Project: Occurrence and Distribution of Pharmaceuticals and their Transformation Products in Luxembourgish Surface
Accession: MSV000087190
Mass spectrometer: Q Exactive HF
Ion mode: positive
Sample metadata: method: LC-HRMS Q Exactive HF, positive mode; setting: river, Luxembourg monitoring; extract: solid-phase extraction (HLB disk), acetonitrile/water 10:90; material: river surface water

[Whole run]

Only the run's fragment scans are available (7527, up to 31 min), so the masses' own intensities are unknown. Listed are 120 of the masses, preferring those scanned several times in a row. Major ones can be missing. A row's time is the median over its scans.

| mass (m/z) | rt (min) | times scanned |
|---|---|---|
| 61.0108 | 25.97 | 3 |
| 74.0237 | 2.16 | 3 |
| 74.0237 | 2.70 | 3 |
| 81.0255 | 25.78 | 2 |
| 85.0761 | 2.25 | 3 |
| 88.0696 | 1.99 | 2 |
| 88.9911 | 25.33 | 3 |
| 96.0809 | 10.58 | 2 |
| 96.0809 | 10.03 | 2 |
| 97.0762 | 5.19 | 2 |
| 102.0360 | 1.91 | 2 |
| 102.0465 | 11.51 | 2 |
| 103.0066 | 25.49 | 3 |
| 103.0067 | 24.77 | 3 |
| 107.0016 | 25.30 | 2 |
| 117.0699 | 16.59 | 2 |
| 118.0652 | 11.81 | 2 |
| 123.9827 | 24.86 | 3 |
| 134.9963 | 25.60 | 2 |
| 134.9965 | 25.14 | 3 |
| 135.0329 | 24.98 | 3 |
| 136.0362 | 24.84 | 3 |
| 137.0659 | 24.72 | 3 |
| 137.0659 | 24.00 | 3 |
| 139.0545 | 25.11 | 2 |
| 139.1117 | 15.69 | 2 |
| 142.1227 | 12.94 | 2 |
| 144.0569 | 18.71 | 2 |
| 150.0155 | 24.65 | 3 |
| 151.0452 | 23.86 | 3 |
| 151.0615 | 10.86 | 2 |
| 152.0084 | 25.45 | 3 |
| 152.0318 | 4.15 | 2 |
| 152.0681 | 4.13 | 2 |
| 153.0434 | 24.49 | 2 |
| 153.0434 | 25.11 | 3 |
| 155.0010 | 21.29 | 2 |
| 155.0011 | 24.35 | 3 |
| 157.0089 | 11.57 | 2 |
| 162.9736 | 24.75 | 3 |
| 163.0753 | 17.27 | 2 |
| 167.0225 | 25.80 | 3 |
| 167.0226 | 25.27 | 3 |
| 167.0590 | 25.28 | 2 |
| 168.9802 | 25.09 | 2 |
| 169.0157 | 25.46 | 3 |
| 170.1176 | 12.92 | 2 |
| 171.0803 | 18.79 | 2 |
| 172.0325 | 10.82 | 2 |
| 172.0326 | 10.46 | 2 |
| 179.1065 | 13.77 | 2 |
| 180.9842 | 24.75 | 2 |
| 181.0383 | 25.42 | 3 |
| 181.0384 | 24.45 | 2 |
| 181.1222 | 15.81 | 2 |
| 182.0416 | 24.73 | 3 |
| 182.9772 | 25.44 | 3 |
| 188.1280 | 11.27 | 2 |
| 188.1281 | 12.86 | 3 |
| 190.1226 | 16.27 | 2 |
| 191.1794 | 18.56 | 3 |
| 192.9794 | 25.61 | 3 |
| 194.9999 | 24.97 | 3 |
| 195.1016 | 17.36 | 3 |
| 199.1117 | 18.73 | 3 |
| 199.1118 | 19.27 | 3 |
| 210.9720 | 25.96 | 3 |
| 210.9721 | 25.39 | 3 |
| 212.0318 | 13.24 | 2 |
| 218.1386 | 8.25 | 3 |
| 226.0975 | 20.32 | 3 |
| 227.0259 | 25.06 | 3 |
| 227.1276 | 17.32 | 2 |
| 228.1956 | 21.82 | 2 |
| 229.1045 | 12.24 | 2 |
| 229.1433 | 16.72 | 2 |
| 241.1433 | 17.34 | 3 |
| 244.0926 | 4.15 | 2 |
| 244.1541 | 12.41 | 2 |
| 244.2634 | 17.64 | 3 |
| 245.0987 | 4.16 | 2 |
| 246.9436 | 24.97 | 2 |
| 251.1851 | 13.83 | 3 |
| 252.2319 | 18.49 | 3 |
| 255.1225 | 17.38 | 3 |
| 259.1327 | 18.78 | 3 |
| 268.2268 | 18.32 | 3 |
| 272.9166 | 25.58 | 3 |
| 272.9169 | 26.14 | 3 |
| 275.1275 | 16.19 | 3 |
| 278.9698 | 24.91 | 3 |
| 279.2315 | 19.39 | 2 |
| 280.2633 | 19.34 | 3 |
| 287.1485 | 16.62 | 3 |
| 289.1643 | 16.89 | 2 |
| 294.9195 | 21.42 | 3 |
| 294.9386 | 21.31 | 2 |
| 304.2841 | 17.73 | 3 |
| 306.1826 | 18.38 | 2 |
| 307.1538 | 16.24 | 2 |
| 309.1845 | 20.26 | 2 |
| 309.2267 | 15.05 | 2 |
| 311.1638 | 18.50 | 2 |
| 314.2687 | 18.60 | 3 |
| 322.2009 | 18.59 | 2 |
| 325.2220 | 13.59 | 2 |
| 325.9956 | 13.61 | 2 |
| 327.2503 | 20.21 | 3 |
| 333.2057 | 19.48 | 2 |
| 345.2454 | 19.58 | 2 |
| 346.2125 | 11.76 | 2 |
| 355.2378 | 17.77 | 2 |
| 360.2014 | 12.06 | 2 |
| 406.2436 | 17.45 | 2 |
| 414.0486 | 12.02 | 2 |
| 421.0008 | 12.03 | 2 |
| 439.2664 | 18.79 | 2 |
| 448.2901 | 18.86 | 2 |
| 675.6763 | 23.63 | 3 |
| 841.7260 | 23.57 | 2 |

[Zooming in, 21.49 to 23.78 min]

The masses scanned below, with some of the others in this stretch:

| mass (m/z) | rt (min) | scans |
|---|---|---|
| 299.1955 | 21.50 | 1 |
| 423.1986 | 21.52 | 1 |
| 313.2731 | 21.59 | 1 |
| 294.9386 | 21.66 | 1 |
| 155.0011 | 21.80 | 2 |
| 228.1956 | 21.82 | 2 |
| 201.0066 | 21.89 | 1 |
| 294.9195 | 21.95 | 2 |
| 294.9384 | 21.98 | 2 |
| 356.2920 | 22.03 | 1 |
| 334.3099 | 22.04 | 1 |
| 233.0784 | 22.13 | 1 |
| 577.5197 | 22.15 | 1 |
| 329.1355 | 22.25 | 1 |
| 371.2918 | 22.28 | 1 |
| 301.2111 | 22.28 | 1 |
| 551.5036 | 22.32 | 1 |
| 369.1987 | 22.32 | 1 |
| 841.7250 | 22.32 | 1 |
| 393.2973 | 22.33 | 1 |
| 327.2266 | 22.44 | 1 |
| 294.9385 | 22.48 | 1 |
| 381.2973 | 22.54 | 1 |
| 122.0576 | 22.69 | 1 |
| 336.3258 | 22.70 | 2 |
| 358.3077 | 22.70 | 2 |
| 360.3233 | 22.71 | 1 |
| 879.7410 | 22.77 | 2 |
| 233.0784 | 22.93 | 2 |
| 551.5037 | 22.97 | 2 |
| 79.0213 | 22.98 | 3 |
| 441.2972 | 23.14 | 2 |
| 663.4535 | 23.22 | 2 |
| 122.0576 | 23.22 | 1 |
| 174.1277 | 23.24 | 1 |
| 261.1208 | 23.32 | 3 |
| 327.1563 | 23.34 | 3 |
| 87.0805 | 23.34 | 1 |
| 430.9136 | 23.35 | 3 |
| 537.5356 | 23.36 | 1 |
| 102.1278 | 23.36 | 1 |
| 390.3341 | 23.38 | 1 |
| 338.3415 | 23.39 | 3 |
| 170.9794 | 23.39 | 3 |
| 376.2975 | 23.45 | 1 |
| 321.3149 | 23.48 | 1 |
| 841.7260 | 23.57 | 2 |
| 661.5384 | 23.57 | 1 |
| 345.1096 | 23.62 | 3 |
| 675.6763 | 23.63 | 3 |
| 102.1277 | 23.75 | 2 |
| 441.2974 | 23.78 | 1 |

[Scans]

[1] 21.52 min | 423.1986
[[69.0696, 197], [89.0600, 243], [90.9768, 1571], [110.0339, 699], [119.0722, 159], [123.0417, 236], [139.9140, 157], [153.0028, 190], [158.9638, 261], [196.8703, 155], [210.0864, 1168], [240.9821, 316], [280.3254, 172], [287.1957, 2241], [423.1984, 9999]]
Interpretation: Small ions: 89.0600 C4H9O2+, 69.0696 C5H9+.

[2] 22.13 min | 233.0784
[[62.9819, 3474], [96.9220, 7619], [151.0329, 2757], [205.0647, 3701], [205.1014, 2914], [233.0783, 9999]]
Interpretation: Best ion formula, uncertain: C11H14NaO4+.

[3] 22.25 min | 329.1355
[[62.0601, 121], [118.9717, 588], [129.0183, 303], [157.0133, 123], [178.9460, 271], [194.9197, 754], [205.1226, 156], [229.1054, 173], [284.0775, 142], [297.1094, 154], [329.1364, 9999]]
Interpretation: Precursor loses CH4O to 297.1094, C2H7N to 284.0775. Small ions: 62.0601 C2H8NO+.

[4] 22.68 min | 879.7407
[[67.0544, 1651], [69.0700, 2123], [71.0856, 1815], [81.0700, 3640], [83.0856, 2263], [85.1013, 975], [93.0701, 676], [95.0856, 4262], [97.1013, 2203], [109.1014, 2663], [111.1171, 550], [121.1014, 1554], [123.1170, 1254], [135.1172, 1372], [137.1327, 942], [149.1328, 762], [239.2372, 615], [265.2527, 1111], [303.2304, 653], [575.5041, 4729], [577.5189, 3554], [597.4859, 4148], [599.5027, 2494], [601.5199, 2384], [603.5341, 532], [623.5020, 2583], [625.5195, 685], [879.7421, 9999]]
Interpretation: Likely formula C55H100O6 ([M+Na]+, ion C55H100NaO6+). Likely class: Glycerolipids.
Annotated peaks:
- 67.0544: C5H7+
- 69.0700: C5H9+
- 71.0856: C5H11+
- 81.0700: C6H9+
- 83.0856: C6H11+
- 85.1013: C6H13+
- 93.0701: C7H9+
- 95.0856: C7H11+
- 97.1013: C7H13+
- 109.1014: C8H13+
- 111.1171: C8H15+
- 121.1014: C9H13+
- 123.1170: C9H15+
- 135.1172: C10H15+
- 137.1327: C10H17+
- 149.1328: C11H17+
- 239.2372: C16H31O+
- 265.2527: C18H33O+
- 303.2304: C18H32NaO2+
- 623.5020: C39H68NaO4+
- 879.7421: C55H100NaO6+ precursor

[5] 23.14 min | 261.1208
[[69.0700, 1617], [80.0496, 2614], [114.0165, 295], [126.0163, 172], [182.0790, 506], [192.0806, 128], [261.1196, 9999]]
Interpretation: Likely formula C12H16F3N2O ([M]+, ion C12H16F3N2O+).
Annotated peaks:
- 69.0700: C5H9+
- 80.0496: C5H6N+
- 114.0165: C2H3F3NO+
- 126.0163: C3H3F3NO+
- 182.0790: C7H11F3NO+ (loss of C5H5N)
- 261.1196: C12H16F3N2O+ precursor
Candidates for C12H16F3N2O [M]+, with the chance of each:
- O=C(NCCCCC[n+]1ccccc1)C(F)(F)F (in silico), p=0.21
- none of these, p=0.79

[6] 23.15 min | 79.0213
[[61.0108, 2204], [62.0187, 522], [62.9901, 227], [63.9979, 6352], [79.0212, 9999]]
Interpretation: C2H6OS, seen as [M+H]+; assigned to Dimethyl sulfoxide, C[S+](C)[O-].
Annotated peaks:
- 61.0108: C2H5S+ (loss of H2O)
- 79.0212: C2H7OS+ precursor
Candidates for C2H6OS [M+H]+, with the chance of each:
- Dimethyl sulfoxide, C[S+](C)[O-], p=0.90
- none of these, p=0.10

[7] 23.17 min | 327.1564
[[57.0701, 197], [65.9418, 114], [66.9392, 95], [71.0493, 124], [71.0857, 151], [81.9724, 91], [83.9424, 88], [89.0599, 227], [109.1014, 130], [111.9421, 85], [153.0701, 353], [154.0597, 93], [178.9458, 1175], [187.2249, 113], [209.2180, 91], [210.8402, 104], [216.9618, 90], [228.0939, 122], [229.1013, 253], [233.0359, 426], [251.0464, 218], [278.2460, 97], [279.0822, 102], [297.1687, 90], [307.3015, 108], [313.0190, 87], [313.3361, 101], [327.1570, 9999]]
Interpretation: Best ion formula, uncertain: C18H24NaO4+. A better scan would help confirm this.

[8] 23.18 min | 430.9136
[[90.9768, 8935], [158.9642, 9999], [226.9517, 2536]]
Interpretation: Likely salt cluster ion.

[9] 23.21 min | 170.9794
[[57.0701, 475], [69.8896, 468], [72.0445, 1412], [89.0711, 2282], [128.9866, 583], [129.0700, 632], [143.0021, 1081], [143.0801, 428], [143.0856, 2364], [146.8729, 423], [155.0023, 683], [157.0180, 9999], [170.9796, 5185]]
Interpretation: No annotation.

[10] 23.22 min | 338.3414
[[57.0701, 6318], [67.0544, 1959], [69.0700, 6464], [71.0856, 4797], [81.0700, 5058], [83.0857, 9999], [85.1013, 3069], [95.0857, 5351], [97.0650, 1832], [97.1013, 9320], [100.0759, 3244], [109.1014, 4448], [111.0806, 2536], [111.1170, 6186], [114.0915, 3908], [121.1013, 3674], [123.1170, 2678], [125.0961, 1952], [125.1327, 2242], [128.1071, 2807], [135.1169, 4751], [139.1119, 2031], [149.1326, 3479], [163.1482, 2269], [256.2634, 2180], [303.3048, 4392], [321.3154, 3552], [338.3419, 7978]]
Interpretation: Likely formula C22H43NO ([M+H]+, ion C22H44NO+). Likely class: Fatty Acyls.
Annotated peaks:
- 57.0701: C4H9+
- 67.0544: C5H7+
- 69.0700: C5H9+
- 71.0856: C5H11+
- 81.0700: C6H9+
- 83.0857: C6H11+
- 85.1013: C6H13+
- 95.0857: C7H11+
- 97.0650: C6H9O+
- 97.1013: C7H13+
- 100.0759: C5H10NO+
- 109.1014: C8H13+
- 111.0806: C7H11O+
- 111.1170: C8H15+
- 114.0915: C6H12NO+
- 121.1013: C9H13+
- 123.1170: C9H15+
- 125.0961: C8H13O+
- 125.1327: C9H17+
- 128.1071: C7H14NO+
- 135.1169: C10H15+
- 139.1119: C9H15O+
- 149.1326: C11H17+
- 163.1482: C12H19+
- 256.2634: C16H34NO+ (loss of C6H10)
- 303.3048: C22H39+ (loss of H2O + NH3)
- 321.3154: C22H41O+ (loss of NH3)
- 338.3419: C22H44NO+ precursor

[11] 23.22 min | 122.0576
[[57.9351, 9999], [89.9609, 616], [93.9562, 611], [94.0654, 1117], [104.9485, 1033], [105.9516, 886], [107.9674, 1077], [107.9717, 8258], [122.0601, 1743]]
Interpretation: Likely inorganic or metal-containing ion. A better scan would help confirm this.

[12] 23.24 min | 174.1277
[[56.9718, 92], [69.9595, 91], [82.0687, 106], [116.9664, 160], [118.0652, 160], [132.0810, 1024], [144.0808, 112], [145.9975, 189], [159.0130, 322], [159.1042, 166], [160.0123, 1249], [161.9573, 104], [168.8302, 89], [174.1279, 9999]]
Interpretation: Best ion formula, uncertain: C12H16N+. The call may need more than this one scan.

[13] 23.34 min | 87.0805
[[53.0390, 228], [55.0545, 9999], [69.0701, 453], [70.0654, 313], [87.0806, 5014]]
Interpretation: Likely formula C5H10O ([M+H]+, ion C5H11O+). Likely class: Organooxygen compounds.
Annotated peaks:
- 55.0545: C4H7+ (loss of CH4O)
- 69.0701: C5H9+ (loss of H2O)
- 87.0806: C5H11O+ precursor
Candidates for C5H10O [M+H]+, with the chance of each:
- Pentanal, CCCCC=O, p=0.06
- 2-Pentanone, CCCC(C)=O, p=0.05
- Isovaleraldehyde, CC(C)CC=O, p=0.05
- none of these, p=0.84

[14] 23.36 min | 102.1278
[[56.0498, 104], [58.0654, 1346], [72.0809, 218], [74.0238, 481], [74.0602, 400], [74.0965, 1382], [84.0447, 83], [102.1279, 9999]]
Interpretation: Likely formula C6H15N ([M+H]+, ion C6H16N+). Likely class: Organonitrogen compounds.
Annotated peaks:
- 58.0654: C3H8N+ (loss of C3H8)
- 72.0809: C4H10N+ (loss of C2H6)
- 74.0965: C4H12N+ (loss of C2H4)
- 102.1279: C6H16N+ precursor
Candidates for C6H15N [M+H]+, with the chance of each:
- Triethylamine, CCN(CC)CC, p=0.56
- hexylamine, CCCCCCN, p=0.04
- none of these, p=0.40

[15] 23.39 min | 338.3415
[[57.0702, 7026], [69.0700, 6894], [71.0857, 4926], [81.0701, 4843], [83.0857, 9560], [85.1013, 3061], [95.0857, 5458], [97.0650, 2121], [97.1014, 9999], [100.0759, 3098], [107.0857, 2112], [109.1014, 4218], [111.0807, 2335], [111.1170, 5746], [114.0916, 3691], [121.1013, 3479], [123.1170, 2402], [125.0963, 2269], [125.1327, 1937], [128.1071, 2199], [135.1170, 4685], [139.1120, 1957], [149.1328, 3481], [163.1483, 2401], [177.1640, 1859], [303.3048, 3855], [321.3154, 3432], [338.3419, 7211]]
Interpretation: Composition C22H44NO+; not identified further. Likely class: Fatty Acyls. Possibly formed in the source.
Annotated peaks:
- 57.0702: C4H9+
- 69.0700: C5H9+
- 71.0857: C5H11+
- 81.0701: C6H9+
- 83.0857: C6H11+
- 85.1013: C6H13+
- 95.0857: C7H11+
- 97.0650: C6H9O+
- 97.1014: C7H13+
- 100.0759: C5H10NO+
- 107.0857: C8H11+
- 109.1014: C8H13+
- 111.0807: C7H11O+
- 111.1170: C8H15+
- 114.0916: C6H12NO+
- 121.1013: C9H13+
- 123.1170: C9H15+
- 125.0963: C8H13O+
- 125.1327: C9H17+
- 128.1071: C7H14NO+
- 135.1170: C10H15+
- 139.1120: C9H15O+
- 149.1328: C11H17+
- 163.1483: C12H19+
- 177.1640: C13H21+
- 303.3048: C22H39+ (loss of H2O + NH3)
- 321.3154: C22H41O+ (loss of NH3)
- 338.3419: C22H44NO+ precursor

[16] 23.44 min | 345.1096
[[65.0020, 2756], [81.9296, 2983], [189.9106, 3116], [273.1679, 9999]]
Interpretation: Best ion formula, uncertain: C20H18NaO4+.

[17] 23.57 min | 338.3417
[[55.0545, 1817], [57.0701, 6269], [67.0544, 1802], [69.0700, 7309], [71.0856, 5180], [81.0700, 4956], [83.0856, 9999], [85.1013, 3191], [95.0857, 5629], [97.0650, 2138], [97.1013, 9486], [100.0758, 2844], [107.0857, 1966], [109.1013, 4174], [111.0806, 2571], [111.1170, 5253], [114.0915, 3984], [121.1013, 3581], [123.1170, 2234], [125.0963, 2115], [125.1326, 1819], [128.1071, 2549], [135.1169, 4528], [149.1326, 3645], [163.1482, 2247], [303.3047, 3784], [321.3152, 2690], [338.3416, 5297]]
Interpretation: Composition C22H44NO+; not identified further. Likely class: Fatty Acyls. Possibly formed in the source.
Annotated peaks:
- 55.0545: C4H7+
- 57.0701: C4H9+
- 67.0544: C5H7+
- 69.0700: C5H9+
- 71.0856: C5H11+
- 81.0700: C6H9+
- 83.0856: C6H11+
- 85.1013: C6H13+
- 95.0857: C7H11+
- 97.0650: C6H9O+
- 97.1013: C7H13+
- 100.0758: C5H10NO+
- 107.0857: C8H11+
- 109.1013: C8H13+
- 111.0806: C7H11O+
- 111.1170: C8H15+
- 114.0915: C6H12NO+
- 121.1013: C9H13+
- 123.1170: C9H15+
- 125.0963: C8H13O+
- 125.1326: C9H17+
- 128.1071: C7H14NO+
- 135.1169: C10H15+
- 149.1326: C11H17+
- 163.1482: C12H19+
- 303.3047: C22H39+ (loss of H2O + NH3)
- 321.3152: C22H41O+ (loss of NH3)
- 338.3416: C22H44NO+ precursor

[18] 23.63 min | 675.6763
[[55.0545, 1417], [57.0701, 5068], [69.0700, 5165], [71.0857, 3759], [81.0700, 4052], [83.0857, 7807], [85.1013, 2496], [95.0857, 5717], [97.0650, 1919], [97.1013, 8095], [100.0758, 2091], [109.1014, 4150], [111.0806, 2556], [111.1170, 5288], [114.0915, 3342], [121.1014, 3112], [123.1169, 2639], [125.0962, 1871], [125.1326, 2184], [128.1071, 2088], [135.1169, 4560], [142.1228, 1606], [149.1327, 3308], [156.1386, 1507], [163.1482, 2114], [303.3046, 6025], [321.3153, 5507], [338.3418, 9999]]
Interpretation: Composition C44H87N2O2+; not identified further. Likely class: Fatty Acyls.
Annotated peaks:
- 55.0545: C4H7+
- 57.0701: C4H9+
- 69.0700: C5H9+
- 71.0857: C5H11+
- 81.0700: C6H9+
- 83.0857: C6H11+
- 85.1013: C6H13+
- 95.0857: C7H11+
- 97.0650: C6H9O+
- 97.1013: C7H13+
- 100.0758: C5H10NO+
- 109.1014: C8H13+
- 111.0806: C7H11O+
- 111.1170: C8H15+
- 114.0915: C6H12NO+
- 121.1014: C9H13+
- 123.1169: C9H15+
- 125.0962: C8H13O+
- 125.1326: C9H17+
- 128.1071: C7H14NO+
- 135.1169: C10H15+
- 142.1228: C8H16NO+
- 149.1327: C11H17+
- 156.1386: C9H18NO+
- 163.1482: C12H19+
- 303.3046: C22H39+
- 321.3153: C22H41O+
- 338.3418: C22H44NO+

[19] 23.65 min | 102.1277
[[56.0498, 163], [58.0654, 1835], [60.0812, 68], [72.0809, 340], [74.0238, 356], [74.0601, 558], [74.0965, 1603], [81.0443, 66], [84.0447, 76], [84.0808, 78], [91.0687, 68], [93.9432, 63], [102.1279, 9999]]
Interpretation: Likely formula C6H15N ([M+H]+, ion C6H16N+). Likely class: Organonitrogen compounds.
Annotated peaks:
- 58.0654: C3H8N+ (loss of C3H8)
- 72.0809: C4H10N+ (loss of C2H6)
- 74.0965: C4H12N+ (loss of C2H4)
- 102.1279: C6H16N+ precursor
Candidates for C6H15N [M+H]+, with the chance of each:
- Triethylamine, CCN(CC)CC, p=0.55
- hexylamine, CCCCCCN, p=0.04
- none of these, p=0.41

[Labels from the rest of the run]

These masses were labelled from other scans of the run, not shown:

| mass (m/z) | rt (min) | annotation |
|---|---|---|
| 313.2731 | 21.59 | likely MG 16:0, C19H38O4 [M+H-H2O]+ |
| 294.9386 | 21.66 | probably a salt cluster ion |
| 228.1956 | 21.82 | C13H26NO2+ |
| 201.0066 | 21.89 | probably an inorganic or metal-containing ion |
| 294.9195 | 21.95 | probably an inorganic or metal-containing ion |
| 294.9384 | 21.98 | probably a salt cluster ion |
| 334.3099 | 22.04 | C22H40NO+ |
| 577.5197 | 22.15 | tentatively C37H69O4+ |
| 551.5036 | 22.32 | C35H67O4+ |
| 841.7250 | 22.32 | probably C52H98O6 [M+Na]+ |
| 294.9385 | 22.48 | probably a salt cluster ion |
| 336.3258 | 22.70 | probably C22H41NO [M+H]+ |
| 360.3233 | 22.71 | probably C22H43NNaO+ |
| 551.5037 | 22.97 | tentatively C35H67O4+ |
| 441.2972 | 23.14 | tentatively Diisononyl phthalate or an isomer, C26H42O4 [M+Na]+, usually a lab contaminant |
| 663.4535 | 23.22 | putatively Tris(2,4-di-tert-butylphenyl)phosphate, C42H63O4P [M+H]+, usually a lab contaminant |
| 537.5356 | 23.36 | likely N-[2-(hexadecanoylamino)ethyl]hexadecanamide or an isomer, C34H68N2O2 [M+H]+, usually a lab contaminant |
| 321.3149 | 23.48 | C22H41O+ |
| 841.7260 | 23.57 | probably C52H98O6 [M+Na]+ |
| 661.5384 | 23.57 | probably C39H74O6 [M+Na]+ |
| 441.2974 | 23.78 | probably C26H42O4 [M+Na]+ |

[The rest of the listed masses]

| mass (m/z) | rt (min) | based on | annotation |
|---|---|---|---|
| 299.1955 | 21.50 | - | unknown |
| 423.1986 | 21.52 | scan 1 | unknown |
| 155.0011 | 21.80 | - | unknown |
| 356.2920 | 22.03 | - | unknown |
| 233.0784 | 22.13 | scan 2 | tentatively C11H14NaO4+ |
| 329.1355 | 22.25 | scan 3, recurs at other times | unknown (perhaps background, or a peak's tail) |
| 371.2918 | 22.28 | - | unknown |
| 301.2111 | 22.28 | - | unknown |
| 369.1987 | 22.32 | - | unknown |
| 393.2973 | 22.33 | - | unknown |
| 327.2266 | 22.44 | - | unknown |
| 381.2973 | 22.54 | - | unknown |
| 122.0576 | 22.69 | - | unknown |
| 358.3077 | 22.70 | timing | probably [M+Na]+ of the molecule that gives 336.3258 (C22H41NO) |
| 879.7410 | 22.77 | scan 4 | probably C55H100O6 [M+Na]+ |
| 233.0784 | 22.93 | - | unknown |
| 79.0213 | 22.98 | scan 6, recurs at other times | Dimethyl sulfoxide, C2H6OS [M+H]+, usually a lab contaminant (perhaps background, or a peak's tail) |
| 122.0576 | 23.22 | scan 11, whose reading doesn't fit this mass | unknown |
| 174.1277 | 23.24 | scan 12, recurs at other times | tentatively C12H16N+ (perhaps background, or a peak's tail) |
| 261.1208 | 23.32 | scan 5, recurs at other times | probably C12H16F3N2O [M]+ (perhaps background, or a peak's tail) |
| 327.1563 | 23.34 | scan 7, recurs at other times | tentatively C18H24NaO4+ (perhaps background, or a peak's tail) |
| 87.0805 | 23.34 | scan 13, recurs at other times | probably C5H10O [M+H]+ (perhaps background, or a peak's tail) |
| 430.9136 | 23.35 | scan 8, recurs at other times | probably a salt cluster ion (perhaps background, or a peak's tail) |
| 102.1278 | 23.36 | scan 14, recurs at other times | probably C6H15N [M+H]+ (perhaps background, or a peak's tail) |
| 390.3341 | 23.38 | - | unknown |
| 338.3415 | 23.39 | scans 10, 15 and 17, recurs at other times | probably C22H43NO [M+H]+ (perhaps background, or a peak's tail) |
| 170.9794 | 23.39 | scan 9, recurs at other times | unknown (perhaps background, or a peak's tail) |
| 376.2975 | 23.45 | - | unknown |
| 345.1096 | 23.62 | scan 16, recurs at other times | tentatively C20H18NaO4+ (perhaps background, or a peak's tail) |
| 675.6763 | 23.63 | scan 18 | C44H87N2O2+ |
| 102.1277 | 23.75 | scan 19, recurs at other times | probably C6H15N [M+H]+ (perhaps background, or a peak's tail) |

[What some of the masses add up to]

- At 22.70 min, 2 masses probably come from one molecule, C22H41NO: 336.3258 [M+H]+ and 358.3077 [M+Na]+.